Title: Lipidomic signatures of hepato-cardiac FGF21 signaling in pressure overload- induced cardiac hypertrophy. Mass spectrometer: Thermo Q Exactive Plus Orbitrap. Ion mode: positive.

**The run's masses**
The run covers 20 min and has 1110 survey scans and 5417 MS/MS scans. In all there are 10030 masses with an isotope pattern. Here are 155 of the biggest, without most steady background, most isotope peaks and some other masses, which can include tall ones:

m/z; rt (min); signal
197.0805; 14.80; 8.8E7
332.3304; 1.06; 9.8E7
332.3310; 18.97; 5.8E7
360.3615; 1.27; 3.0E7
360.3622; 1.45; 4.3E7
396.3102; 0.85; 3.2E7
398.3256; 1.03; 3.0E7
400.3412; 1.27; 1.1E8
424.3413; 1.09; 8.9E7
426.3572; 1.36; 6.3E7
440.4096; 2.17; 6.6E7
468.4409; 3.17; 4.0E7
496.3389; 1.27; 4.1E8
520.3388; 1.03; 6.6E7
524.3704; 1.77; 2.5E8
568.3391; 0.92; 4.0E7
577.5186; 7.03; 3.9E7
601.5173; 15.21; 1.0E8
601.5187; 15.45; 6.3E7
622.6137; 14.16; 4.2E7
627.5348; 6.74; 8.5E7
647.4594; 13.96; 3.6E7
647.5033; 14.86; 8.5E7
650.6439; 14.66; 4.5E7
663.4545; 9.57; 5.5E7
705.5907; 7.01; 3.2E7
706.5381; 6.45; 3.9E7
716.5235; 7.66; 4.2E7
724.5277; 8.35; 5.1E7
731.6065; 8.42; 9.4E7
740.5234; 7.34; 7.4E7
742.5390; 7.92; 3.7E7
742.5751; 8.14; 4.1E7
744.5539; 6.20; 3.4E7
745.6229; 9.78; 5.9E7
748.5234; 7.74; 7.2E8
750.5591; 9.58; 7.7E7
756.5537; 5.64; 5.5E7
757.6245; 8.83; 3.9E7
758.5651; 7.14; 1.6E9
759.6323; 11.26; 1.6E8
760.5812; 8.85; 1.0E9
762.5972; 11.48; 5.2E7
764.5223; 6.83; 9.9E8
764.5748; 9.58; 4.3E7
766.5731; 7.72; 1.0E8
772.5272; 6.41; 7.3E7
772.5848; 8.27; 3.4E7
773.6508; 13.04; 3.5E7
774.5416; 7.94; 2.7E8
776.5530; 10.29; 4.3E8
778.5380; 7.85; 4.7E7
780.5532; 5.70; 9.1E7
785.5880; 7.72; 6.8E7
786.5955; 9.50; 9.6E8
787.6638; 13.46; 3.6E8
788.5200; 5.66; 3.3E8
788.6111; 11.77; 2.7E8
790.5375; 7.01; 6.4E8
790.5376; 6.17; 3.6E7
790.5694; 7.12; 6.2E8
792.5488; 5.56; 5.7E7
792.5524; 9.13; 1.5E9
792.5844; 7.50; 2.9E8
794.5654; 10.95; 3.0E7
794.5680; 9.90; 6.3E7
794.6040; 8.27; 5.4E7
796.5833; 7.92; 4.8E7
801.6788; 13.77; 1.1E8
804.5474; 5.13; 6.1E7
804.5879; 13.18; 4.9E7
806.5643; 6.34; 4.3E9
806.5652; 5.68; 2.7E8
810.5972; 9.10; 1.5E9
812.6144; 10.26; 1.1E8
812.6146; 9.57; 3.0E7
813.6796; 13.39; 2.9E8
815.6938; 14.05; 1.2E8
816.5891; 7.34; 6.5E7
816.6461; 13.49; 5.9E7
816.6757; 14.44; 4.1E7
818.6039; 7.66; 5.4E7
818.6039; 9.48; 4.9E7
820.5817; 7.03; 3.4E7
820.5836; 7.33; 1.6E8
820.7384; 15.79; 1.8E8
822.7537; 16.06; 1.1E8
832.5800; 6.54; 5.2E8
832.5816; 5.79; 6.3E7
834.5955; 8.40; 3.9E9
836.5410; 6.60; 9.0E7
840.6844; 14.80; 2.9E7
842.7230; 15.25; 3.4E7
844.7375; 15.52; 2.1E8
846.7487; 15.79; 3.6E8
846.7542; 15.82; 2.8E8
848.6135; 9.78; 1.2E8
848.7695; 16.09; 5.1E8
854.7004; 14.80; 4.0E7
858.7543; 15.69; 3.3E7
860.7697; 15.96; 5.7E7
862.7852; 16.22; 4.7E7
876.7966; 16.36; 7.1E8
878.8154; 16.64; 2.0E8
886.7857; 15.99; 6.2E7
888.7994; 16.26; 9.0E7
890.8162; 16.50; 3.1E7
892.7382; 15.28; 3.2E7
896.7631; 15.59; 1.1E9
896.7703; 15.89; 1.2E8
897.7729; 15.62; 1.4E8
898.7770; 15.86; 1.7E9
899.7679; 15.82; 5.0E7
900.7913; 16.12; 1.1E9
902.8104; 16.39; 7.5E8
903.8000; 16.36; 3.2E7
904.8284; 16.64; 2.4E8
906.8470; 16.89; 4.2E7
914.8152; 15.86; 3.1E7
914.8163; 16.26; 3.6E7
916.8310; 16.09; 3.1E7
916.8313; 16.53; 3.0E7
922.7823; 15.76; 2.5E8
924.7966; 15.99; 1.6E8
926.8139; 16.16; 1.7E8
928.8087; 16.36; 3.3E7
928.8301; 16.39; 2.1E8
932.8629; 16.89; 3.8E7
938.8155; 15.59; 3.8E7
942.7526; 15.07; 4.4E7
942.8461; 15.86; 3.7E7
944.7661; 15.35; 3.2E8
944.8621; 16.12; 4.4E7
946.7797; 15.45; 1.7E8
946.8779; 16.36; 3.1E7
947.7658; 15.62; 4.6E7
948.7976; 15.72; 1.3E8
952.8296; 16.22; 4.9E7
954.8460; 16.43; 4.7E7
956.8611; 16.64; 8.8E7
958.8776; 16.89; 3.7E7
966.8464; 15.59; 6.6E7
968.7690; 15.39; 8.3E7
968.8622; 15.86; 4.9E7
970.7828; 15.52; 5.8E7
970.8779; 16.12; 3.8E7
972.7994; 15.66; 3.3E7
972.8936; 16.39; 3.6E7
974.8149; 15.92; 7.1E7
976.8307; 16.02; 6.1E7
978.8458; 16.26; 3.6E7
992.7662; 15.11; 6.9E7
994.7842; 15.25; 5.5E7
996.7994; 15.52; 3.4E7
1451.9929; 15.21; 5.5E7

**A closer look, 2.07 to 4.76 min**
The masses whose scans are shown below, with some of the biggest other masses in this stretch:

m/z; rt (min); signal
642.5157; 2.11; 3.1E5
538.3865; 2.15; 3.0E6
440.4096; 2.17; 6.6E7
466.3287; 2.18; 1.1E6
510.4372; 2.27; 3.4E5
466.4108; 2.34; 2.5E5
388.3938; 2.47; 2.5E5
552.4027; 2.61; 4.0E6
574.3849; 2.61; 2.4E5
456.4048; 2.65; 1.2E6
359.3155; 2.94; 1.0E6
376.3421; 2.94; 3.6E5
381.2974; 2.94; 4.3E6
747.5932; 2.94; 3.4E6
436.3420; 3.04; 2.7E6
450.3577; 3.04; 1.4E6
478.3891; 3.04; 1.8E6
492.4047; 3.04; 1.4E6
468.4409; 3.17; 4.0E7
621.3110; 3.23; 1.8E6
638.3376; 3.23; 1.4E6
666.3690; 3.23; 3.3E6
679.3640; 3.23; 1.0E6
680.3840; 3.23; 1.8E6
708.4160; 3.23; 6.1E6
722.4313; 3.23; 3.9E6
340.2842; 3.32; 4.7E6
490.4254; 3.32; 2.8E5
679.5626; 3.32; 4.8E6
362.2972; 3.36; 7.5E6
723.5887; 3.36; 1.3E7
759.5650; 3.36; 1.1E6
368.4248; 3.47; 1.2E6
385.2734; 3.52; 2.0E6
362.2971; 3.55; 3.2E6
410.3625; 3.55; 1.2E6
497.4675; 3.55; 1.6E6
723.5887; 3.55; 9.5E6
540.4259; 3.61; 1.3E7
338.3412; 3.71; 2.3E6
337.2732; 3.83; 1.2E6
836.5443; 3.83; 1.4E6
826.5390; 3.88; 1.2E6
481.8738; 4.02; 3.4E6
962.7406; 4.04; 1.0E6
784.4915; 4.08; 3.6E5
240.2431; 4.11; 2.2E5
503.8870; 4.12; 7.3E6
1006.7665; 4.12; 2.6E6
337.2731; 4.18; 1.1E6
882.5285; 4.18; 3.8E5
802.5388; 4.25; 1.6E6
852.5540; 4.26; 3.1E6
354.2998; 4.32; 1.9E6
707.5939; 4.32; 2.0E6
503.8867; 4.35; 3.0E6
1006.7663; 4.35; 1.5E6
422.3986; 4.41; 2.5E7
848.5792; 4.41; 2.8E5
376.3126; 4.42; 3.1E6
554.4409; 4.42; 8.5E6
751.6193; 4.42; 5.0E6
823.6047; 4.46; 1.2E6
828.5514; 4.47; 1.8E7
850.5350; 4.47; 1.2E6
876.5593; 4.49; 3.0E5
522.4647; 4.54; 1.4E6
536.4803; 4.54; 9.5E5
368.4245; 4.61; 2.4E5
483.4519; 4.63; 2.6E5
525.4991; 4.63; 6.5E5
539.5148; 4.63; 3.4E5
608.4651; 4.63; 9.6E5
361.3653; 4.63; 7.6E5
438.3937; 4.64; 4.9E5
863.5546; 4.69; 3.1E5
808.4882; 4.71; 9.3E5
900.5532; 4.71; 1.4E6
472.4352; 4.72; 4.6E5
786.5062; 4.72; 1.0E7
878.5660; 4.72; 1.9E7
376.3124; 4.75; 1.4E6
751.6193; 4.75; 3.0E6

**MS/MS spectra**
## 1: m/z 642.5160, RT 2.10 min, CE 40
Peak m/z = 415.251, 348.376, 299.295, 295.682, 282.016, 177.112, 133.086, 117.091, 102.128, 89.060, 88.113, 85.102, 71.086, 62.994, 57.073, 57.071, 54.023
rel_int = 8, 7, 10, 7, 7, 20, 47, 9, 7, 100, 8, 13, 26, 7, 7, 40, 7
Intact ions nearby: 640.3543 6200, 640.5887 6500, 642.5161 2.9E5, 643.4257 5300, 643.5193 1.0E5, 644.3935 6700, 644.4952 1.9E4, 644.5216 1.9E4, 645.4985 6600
[M+NH4]+ of C33H68O10; a weak lead is CCCCCCCCCCCCCCCOCCOCCOCCOCCOCCOCCOCCOCCOCCO or something close to it. Class: Organooxygen compounds.

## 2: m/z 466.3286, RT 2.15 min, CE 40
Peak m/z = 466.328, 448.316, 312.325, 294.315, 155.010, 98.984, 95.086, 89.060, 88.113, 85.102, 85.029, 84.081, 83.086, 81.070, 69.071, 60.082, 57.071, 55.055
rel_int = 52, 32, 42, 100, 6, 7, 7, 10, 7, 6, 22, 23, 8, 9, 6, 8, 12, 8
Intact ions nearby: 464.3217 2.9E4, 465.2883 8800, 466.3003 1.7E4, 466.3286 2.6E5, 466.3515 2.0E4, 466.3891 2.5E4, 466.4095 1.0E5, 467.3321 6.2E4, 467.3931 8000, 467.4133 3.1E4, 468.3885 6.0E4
Likely formula C23H48NO6P ([M+H]+, ion C23H49NO6P+). Class: Glycerophospholipids.
Ranked candidates for C23H48NO6P [M+H]+:
- CCCCCCCCC=CCCCCCCCCNCCOP(=O)(O)OCC(O)CO (in silico): 0.09
- CCCCCCCCC=CCCCCCCCCC(CN)OP(=O)(O)OCC(O)CO: 0.07
- not listed: 0.84

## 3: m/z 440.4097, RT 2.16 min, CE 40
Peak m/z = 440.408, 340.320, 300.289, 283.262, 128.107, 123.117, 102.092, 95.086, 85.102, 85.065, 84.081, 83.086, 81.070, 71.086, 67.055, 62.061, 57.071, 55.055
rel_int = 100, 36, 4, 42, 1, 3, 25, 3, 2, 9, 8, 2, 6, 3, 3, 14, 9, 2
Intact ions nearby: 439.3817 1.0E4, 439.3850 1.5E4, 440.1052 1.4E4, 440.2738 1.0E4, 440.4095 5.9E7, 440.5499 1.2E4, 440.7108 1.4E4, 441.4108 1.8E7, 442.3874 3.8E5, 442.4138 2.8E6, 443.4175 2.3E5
Likely formula C27H53NO3 ([M+H]+, ion C27H54NO3+). Class: Fatty Acyls.
Ranked candidates for C27H53NO3 [M+H]+:
- CCCCCCCCCCCCCCCC(=O)OCCN1C(C)(C)CC(O)CC1(C)C (in silico): 0.20
- not listed: 0.80

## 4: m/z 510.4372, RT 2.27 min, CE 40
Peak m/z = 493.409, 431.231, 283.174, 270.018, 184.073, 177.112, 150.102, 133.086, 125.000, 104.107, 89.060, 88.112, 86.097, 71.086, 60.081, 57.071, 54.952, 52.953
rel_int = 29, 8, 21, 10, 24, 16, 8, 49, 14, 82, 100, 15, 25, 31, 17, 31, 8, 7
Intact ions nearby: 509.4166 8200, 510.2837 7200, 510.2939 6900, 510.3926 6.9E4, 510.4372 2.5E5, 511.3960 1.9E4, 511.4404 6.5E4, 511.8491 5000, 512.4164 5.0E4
Ion formula C27H60NO7+; adduct and structure open. Class: Organooxygen compounds.

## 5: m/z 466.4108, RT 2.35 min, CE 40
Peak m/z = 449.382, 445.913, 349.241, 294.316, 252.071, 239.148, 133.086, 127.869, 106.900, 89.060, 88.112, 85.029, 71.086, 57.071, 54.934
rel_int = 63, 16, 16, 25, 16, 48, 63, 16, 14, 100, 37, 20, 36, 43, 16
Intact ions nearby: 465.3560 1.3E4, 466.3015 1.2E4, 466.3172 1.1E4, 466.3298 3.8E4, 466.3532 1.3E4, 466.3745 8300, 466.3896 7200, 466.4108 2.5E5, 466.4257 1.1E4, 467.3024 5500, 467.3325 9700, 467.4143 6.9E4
Ion formula C25H56NO6+; adduct and structure open. Class: Organooxygen compounds.

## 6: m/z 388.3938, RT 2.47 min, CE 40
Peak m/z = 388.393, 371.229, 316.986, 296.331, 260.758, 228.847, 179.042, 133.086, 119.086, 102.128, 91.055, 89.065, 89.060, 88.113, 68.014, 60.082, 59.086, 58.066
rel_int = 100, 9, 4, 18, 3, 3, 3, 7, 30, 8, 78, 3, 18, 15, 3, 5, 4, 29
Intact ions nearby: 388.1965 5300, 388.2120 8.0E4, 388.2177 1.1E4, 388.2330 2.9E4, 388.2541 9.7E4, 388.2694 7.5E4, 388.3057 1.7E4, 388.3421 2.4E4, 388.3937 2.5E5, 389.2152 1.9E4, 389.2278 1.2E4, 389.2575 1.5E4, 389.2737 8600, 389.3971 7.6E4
[M]+ of C27H50N; probably N-Benzyldimethylstearyl ammonium, CCCCCCCCCCCCCCCCCC[N+](C)(C)Cc1ccccc1 or a near isomer. Class: Benzene and substituted derivatives. The spectrum may be mixed.

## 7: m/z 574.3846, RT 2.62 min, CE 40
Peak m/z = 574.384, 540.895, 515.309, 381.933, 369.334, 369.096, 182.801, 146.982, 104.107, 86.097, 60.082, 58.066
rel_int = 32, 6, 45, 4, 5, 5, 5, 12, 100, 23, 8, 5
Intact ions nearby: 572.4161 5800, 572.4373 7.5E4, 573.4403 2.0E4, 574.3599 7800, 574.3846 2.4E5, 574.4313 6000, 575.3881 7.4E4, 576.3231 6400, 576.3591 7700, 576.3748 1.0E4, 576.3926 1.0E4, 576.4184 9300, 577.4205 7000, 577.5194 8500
Likely formula C28H58NO7P ([M+Na]+, ion C28H58NNaO7P+). Class: Glycerophospholipids.

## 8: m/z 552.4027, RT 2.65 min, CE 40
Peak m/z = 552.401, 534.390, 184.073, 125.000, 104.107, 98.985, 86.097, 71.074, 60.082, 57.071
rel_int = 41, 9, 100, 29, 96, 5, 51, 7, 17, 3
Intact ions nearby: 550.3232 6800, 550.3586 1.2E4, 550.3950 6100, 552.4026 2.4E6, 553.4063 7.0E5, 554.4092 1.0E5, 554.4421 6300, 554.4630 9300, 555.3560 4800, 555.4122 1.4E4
Appears at about the same time as scan 7, and together they fit one molecule, C28H58NO7P, as [M+Na]+ there and [M+H]+ here. Lipid: LPC 20:0 (C28H58NO7P, [M+H]+).

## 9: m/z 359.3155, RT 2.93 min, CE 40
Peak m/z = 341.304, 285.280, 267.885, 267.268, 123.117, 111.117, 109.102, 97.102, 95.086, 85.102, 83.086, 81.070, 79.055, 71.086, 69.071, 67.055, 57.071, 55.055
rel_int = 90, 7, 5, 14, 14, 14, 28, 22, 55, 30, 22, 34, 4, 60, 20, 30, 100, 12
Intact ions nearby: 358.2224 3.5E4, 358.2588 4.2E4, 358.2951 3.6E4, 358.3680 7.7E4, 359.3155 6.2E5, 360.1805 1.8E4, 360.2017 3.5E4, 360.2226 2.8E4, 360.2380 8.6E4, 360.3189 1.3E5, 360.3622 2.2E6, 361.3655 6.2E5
MG 18:0, C21H42O4, [M+H]+ (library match). (monoacylglycerol)

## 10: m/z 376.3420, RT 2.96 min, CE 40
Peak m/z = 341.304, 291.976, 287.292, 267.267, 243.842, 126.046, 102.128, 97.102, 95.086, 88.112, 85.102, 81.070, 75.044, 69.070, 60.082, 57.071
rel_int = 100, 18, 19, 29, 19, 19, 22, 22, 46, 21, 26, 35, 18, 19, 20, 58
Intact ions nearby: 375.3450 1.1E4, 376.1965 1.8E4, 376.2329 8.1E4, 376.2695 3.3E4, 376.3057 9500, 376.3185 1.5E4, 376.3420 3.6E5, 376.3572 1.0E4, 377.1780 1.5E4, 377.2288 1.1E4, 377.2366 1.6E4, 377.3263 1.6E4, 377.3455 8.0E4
Elutes with scan 9, and the two masses fit one molecule, C21H42O4, as [M+H]+ there and [M+NH4]+ here. So this ion is probably C21H46NO4+.

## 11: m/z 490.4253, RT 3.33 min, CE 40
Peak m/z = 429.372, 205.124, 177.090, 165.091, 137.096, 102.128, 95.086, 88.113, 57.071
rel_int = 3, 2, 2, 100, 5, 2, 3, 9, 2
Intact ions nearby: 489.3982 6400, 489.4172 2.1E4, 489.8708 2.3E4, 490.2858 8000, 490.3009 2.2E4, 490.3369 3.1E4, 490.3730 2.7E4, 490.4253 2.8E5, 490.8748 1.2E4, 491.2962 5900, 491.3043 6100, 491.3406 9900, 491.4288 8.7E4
Ion formula C31H56NO3+; adduct and structure open. Class: Prenol lipids.

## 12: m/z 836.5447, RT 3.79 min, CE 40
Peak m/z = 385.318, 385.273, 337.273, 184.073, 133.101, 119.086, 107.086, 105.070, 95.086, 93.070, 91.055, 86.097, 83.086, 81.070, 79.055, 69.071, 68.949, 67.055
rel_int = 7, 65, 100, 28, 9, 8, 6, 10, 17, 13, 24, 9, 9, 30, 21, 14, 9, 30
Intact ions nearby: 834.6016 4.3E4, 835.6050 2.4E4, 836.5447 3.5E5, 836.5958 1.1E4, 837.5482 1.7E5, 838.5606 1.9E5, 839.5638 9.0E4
Ion formula C46H79NO10P+; adduct and structure open. Class: Glycerophospholipids.

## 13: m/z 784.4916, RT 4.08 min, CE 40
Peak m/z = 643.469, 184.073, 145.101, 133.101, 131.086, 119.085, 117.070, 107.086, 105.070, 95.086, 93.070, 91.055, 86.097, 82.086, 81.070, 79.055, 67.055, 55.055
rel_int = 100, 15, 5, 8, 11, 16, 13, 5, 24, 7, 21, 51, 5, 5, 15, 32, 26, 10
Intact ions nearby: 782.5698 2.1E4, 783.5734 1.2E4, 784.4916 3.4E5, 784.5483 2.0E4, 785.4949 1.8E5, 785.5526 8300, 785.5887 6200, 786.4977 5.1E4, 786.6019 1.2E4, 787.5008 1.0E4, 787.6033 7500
The ion is best explained as C45H71NO8P+.

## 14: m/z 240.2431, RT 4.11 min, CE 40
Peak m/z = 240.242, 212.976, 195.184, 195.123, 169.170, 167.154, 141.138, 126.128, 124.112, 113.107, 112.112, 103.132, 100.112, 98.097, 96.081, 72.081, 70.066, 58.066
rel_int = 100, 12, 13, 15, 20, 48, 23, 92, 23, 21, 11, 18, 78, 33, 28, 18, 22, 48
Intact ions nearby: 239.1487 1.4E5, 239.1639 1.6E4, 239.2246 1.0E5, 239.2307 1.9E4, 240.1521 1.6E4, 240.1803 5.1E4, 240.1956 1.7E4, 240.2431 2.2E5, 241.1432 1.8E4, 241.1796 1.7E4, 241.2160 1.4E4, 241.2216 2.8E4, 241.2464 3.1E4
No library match. Formula candidates: C14H30N3+, score 0.57. The first would be C14H29N3 as [M+H]+. Small ions: 167.154 C10H19N2+, 126.128 C8H16N+, 100.112 C6H14N+, 98.097 C6H12N+, 58.066 C3H8N+.

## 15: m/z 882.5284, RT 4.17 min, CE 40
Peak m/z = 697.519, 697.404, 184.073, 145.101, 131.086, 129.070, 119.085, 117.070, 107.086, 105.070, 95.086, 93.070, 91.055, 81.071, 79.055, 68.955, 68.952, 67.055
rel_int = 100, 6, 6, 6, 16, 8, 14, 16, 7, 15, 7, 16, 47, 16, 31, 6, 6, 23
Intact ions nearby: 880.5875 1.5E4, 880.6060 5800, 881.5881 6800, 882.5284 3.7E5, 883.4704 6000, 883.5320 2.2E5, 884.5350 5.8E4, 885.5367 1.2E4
Level 3: PS 44:11 | C50H76NO10P | [M+H]+.

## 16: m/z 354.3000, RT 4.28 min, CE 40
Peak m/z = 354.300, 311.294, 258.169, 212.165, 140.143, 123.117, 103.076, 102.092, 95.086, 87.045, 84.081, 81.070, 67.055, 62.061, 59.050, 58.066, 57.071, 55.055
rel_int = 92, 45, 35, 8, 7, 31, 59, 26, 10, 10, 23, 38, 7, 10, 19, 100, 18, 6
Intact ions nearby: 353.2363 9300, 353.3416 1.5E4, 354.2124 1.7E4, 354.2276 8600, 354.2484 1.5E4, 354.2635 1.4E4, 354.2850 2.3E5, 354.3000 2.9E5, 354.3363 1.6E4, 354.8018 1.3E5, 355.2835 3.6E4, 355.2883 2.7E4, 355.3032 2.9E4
Ion formula C21H40NO3+; adduct and structure open.

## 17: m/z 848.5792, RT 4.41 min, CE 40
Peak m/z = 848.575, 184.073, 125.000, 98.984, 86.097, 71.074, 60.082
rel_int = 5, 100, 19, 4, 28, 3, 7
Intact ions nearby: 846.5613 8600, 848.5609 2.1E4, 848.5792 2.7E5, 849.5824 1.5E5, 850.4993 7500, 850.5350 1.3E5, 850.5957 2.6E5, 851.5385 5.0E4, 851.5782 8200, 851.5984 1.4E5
Likely formula C48H82NO9P ([M+H]+, ion C48H83NO9P+). Class: Glycerophospholipids.

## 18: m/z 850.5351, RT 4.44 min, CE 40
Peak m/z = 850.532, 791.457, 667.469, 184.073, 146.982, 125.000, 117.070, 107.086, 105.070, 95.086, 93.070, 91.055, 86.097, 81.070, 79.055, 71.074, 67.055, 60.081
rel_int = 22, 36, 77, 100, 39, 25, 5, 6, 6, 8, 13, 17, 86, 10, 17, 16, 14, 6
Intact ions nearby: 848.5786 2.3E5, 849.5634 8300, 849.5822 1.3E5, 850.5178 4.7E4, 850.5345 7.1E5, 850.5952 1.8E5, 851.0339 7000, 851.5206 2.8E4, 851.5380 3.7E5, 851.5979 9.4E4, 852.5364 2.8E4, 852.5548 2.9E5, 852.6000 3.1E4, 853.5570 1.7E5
Ion formula C48H78NNaO8P+; adduct and structure open. Class: Glycerophospholipids.

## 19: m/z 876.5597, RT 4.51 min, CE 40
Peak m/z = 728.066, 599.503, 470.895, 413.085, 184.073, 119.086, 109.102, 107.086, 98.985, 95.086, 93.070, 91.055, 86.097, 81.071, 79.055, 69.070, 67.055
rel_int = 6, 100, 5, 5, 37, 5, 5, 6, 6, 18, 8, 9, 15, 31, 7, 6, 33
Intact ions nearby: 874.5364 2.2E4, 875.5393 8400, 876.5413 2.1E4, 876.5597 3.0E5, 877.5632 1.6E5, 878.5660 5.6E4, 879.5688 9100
Level 4: C45H83NO13P+.

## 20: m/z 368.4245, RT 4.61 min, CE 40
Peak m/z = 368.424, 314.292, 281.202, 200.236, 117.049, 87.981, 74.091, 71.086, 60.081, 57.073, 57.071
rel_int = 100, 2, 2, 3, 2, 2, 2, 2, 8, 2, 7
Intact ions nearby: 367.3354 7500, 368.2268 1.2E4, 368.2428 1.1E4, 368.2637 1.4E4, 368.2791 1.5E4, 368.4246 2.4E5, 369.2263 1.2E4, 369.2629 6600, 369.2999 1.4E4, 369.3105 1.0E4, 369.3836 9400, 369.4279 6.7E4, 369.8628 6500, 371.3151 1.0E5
Ion formula C25H54N+; adduct and structure open. Class: Organonitrogen compounds. A better scan would help confirm this.

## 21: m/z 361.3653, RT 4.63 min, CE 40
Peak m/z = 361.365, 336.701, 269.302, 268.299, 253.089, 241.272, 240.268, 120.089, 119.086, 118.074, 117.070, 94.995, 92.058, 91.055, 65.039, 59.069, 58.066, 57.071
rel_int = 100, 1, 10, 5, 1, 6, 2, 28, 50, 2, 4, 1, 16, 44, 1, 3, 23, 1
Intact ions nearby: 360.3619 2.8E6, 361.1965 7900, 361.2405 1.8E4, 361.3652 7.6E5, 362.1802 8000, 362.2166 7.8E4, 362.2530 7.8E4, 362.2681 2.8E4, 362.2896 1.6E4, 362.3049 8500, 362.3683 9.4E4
Likely formula C25H46N ([M]+, ion C25H46N+). Class: Benzene and substituted derivatives. The selected precursor is its M+1 isotope peak.

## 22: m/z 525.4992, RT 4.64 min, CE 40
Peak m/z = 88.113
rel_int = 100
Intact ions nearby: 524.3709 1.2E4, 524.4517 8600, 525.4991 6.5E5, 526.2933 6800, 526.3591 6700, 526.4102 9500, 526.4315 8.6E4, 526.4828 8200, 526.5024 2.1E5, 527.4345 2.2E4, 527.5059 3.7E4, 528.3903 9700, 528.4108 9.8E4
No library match. Formula candidates: C32H65N2O3+, score 0.79. The first would be C32H64N2O3 as [M+H]+. Small ions: 88.113 C5H14N+.

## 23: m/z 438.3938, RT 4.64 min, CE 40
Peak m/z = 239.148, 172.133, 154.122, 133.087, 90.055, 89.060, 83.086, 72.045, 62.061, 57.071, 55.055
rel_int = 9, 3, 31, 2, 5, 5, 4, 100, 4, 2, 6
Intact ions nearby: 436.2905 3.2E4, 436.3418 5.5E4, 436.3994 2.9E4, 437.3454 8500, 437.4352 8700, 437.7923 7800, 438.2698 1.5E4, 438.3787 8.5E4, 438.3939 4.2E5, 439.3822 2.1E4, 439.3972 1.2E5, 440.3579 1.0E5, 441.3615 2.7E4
Tentative composition C27H52NO3+.

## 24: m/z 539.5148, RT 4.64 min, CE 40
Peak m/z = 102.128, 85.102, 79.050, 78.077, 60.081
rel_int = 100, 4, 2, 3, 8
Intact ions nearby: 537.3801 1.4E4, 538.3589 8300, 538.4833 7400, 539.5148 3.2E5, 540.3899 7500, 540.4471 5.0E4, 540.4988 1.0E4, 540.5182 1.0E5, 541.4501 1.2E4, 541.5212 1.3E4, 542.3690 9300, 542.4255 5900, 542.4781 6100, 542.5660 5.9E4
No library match. Formula candidates: C33H67N2O3+, score 0.42. Small ions: 102.128 C6H16N+, 60.081 C3H10N+.

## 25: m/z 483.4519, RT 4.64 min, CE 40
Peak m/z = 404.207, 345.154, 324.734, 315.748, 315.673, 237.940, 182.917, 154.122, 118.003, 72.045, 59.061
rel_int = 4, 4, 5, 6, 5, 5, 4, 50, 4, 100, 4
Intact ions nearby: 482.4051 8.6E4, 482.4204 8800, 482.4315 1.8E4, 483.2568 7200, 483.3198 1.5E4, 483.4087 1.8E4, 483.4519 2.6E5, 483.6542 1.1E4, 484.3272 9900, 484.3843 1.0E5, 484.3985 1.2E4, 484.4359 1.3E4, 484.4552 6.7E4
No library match. Formula candidates: C29H59N2O3+, score 0.65. The first would be C29H58N2O3 as [M+H]+. Small ions: 72.045 C3H6NO+.

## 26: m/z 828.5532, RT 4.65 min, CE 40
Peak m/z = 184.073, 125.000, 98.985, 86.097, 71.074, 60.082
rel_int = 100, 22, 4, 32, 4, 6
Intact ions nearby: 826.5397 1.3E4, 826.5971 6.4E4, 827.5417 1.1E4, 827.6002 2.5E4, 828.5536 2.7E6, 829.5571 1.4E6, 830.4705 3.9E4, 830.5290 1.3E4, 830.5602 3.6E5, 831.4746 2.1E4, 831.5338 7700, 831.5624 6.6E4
Level 3: PC 40:9 | C48H78NO8P | [M+H]+.

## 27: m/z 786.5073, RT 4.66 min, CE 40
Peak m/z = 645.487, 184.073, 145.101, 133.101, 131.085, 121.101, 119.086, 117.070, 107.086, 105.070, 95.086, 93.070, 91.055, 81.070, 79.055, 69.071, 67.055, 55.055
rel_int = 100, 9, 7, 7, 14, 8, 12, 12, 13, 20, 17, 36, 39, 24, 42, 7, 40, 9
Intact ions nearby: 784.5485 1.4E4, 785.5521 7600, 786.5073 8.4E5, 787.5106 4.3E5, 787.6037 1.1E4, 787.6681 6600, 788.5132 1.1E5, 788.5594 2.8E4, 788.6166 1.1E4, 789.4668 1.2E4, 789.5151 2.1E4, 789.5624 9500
Ion formula C45H73NO8P+; adduct and structure open. Class: Glycerophospholipids.

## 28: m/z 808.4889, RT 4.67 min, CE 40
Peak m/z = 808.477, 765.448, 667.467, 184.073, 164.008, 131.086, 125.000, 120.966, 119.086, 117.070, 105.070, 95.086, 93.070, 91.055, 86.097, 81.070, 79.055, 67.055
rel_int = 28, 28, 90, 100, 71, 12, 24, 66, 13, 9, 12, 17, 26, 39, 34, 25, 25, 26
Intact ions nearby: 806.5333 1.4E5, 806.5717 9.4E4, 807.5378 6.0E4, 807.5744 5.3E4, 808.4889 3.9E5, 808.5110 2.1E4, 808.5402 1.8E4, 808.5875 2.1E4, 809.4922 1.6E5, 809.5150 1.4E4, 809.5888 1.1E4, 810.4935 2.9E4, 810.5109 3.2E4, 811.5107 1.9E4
Tentative composition C45H72NNaO8P+. Class: Glycerophospholipids.

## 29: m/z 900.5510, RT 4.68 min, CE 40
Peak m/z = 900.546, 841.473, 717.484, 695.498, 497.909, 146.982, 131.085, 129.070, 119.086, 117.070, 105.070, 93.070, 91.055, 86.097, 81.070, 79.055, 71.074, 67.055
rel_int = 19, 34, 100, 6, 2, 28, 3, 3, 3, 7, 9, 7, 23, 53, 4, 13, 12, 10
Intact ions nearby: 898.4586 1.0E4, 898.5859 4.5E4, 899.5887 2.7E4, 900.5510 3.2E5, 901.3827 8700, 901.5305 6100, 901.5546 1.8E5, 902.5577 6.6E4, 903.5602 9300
Probably PC 44:12, C52H80NO8P, as [M+Na]+.

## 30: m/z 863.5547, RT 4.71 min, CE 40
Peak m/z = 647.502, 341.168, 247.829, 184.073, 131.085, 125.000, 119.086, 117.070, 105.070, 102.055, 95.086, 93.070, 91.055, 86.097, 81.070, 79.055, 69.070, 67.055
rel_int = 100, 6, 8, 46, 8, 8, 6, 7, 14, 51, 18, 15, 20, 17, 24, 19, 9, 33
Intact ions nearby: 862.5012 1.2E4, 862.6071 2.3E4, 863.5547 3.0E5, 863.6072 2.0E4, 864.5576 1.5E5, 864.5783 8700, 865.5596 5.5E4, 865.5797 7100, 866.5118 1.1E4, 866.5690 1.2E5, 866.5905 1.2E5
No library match. No confident formula. Small ions: 102.055 C4H8NO2+, 91.055 C7H7+, 81.070 C6H9+, 79.055 C6H7+, 67.055 C5H7+. Possible markers: 91.055 (benzyl or tropylium).

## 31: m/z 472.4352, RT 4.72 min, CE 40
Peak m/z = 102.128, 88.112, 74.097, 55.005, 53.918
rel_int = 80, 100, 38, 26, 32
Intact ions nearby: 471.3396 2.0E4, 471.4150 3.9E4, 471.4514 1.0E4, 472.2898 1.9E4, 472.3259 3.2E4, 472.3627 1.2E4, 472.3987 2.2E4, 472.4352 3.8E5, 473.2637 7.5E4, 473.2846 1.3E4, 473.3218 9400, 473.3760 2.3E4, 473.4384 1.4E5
Tentative composition C28H58NO4+.

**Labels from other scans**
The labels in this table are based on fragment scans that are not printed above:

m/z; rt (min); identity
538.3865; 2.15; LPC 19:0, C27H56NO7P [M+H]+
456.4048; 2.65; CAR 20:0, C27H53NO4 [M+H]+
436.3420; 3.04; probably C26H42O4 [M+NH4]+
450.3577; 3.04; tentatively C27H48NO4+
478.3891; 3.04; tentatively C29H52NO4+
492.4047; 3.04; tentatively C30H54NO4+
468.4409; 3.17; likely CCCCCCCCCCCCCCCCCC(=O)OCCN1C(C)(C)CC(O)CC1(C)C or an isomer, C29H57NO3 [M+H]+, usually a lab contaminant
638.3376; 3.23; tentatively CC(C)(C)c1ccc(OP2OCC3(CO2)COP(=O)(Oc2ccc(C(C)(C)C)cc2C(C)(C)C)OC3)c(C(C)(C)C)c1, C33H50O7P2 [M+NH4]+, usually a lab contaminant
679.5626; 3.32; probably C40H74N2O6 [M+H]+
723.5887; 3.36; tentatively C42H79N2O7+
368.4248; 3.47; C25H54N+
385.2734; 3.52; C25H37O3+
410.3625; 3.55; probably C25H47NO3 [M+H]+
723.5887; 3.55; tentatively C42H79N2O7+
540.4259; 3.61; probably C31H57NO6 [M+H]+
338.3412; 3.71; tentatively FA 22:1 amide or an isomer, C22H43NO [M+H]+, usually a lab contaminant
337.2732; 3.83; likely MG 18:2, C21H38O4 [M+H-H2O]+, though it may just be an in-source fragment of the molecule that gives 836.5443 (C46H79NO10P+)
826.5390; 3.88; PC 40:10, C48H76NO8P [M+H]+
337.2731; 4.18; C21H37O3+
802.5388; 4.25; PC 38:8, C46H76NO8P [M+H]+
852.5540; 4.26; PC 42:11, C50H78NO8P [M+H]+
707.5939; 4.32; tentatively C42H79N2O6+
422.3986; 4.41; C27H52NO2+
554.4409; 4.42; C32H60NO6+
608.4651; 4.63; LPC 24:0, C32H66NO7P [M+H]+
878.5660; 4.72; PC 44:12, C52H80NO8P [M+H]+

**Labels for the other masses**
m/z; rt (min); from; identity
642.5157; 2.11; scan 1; tentatively CCCCCCCCCCCCCCCOCCOCCOCCOCCOCCOCCOCCOCCOCCO or an isomer, C33H68O10 [M+NH4]+, usually a lab contaminant
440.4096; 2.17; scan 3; probably C27H53NO3 [M+H]+
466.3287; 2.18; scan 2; probably C23H48NO6P [M+H]+
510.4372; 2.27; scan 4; C27H60NO7+
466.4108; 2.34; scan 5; C25H56NO6+
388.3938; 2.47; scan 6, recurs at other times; likely N-Benzyldimethylstearyl ammonium or an isomer, C27H50N [M]+ (the spectrum may be mixed), usually a lab contaminant (perhaps background, or a peak's tail)
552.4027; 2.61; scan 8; LPC 20:0, C28H58NO7P [M+H]+
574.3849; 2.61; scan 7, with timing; probably [M+Na]+ of the molecule that gives 552.4027 (LPC 20:0)
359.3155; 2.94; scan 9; putatively MG 18:0, C21H42O4 [M+H]+
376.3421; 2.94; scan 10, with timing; probably [M+NH4]+ of the molecule that gives 359.3155 (putatively MG 18:0)
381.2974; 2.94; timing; probably [M+Na]+ of the molecule that gives 359.3155 (putatively MG 18:0)
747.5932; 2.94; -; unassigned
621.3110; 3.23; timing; probably [M+H]+ of the molecule that gives 638.3376 (C33H50O7P2), usually a lab contaminant
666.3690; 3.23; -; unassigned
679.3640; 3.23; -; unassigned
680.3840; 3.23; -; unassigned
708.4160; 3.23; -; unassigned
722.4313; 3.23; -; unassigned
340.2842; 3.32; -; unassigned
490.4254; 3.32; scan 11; C31H56NO3+
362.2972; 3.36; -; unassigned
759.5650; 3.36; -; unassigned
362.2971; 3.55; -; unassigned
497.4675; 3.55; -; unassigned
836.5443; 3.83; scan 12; C46H79NO10P+
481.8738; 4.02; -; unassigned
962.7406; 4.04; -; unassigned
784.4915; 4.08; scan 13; C45H71NO8P+
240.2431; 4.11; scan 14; unassigned
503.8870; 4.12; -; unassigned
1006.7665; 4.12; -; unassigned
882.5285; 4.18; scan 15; PS 44:11, C50H76NO10P [M+H]+
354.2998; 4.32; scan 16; C21H40NO3+
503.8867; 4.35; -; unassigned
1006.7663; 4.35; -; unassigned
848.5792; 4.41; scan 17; probably C48H82NO9P [M+H]+
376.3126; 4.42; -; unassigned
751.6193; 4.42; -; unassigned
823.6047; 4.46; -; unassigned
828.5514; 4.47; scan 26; PC 40:9, C48H78NO8P [M+H]+
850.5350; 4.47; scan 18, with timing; probably [M+Na]+ of the molecule that gives 828.5514 (PC 40:9)
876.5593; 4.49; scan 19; C45H83NO13P+
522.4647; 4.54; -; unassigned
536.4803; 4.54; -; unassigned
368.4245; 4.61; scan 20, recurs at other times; probably C25H54N+ (perhaps background, or a peak's tail)
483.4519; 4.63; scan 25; unassigned
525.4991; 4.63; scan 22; unassigned
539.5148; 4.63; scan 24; unassigned
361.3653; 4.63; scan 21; perhaps an isotope peak of C25H46N+
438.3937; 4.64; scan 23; tentatively C27H52NO3+
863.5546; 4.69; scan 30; unassigned
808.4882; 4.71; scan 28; tentatively C45H72NNaO8P+
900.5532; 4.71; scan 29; likely PC 44:12, C52H80NO8P [M+Na]+
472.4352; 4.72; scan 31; tentatively C28H58NO4+
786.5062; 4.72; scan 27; C45H73NO8P+
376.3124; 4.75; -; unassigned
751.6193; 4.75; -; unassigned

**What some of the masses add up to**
- At 2.61 min, 2 masses probably come from one molecule, LPC 20:0 (C28H58NO7P): 552.4027 [M+H]+ and 574.3849 [M+Na]+.
- At 2.94 min, 3 masses probably come from one molecule, putatively MG 18:0 (C21H42O4): 359.3155 [M+H]+, 381.2974 [M+Na]+ and 376.3421 [M+NH4]+.
- At 3.23 min, 2 masses probably come from one molecule, tentatively CC(C)(C)c1ccc(OP2OCC3(CO2)COP(=O)(Oc2ccc(C(C)(C)C)cc2C(C)(C)C)OC3)c(C(C)(C)C)c1 (C33H50O7P2), usually a lab contaminant: 638.3376 [M+NH4]+ and 621.3110 [M+H]+.
- At 4.47 min, 2 masses probably come from one molecule, PC 40:9 (C48H78NO8P): 828.5514 [M+H]+ and 850.5350 [M+Na]+.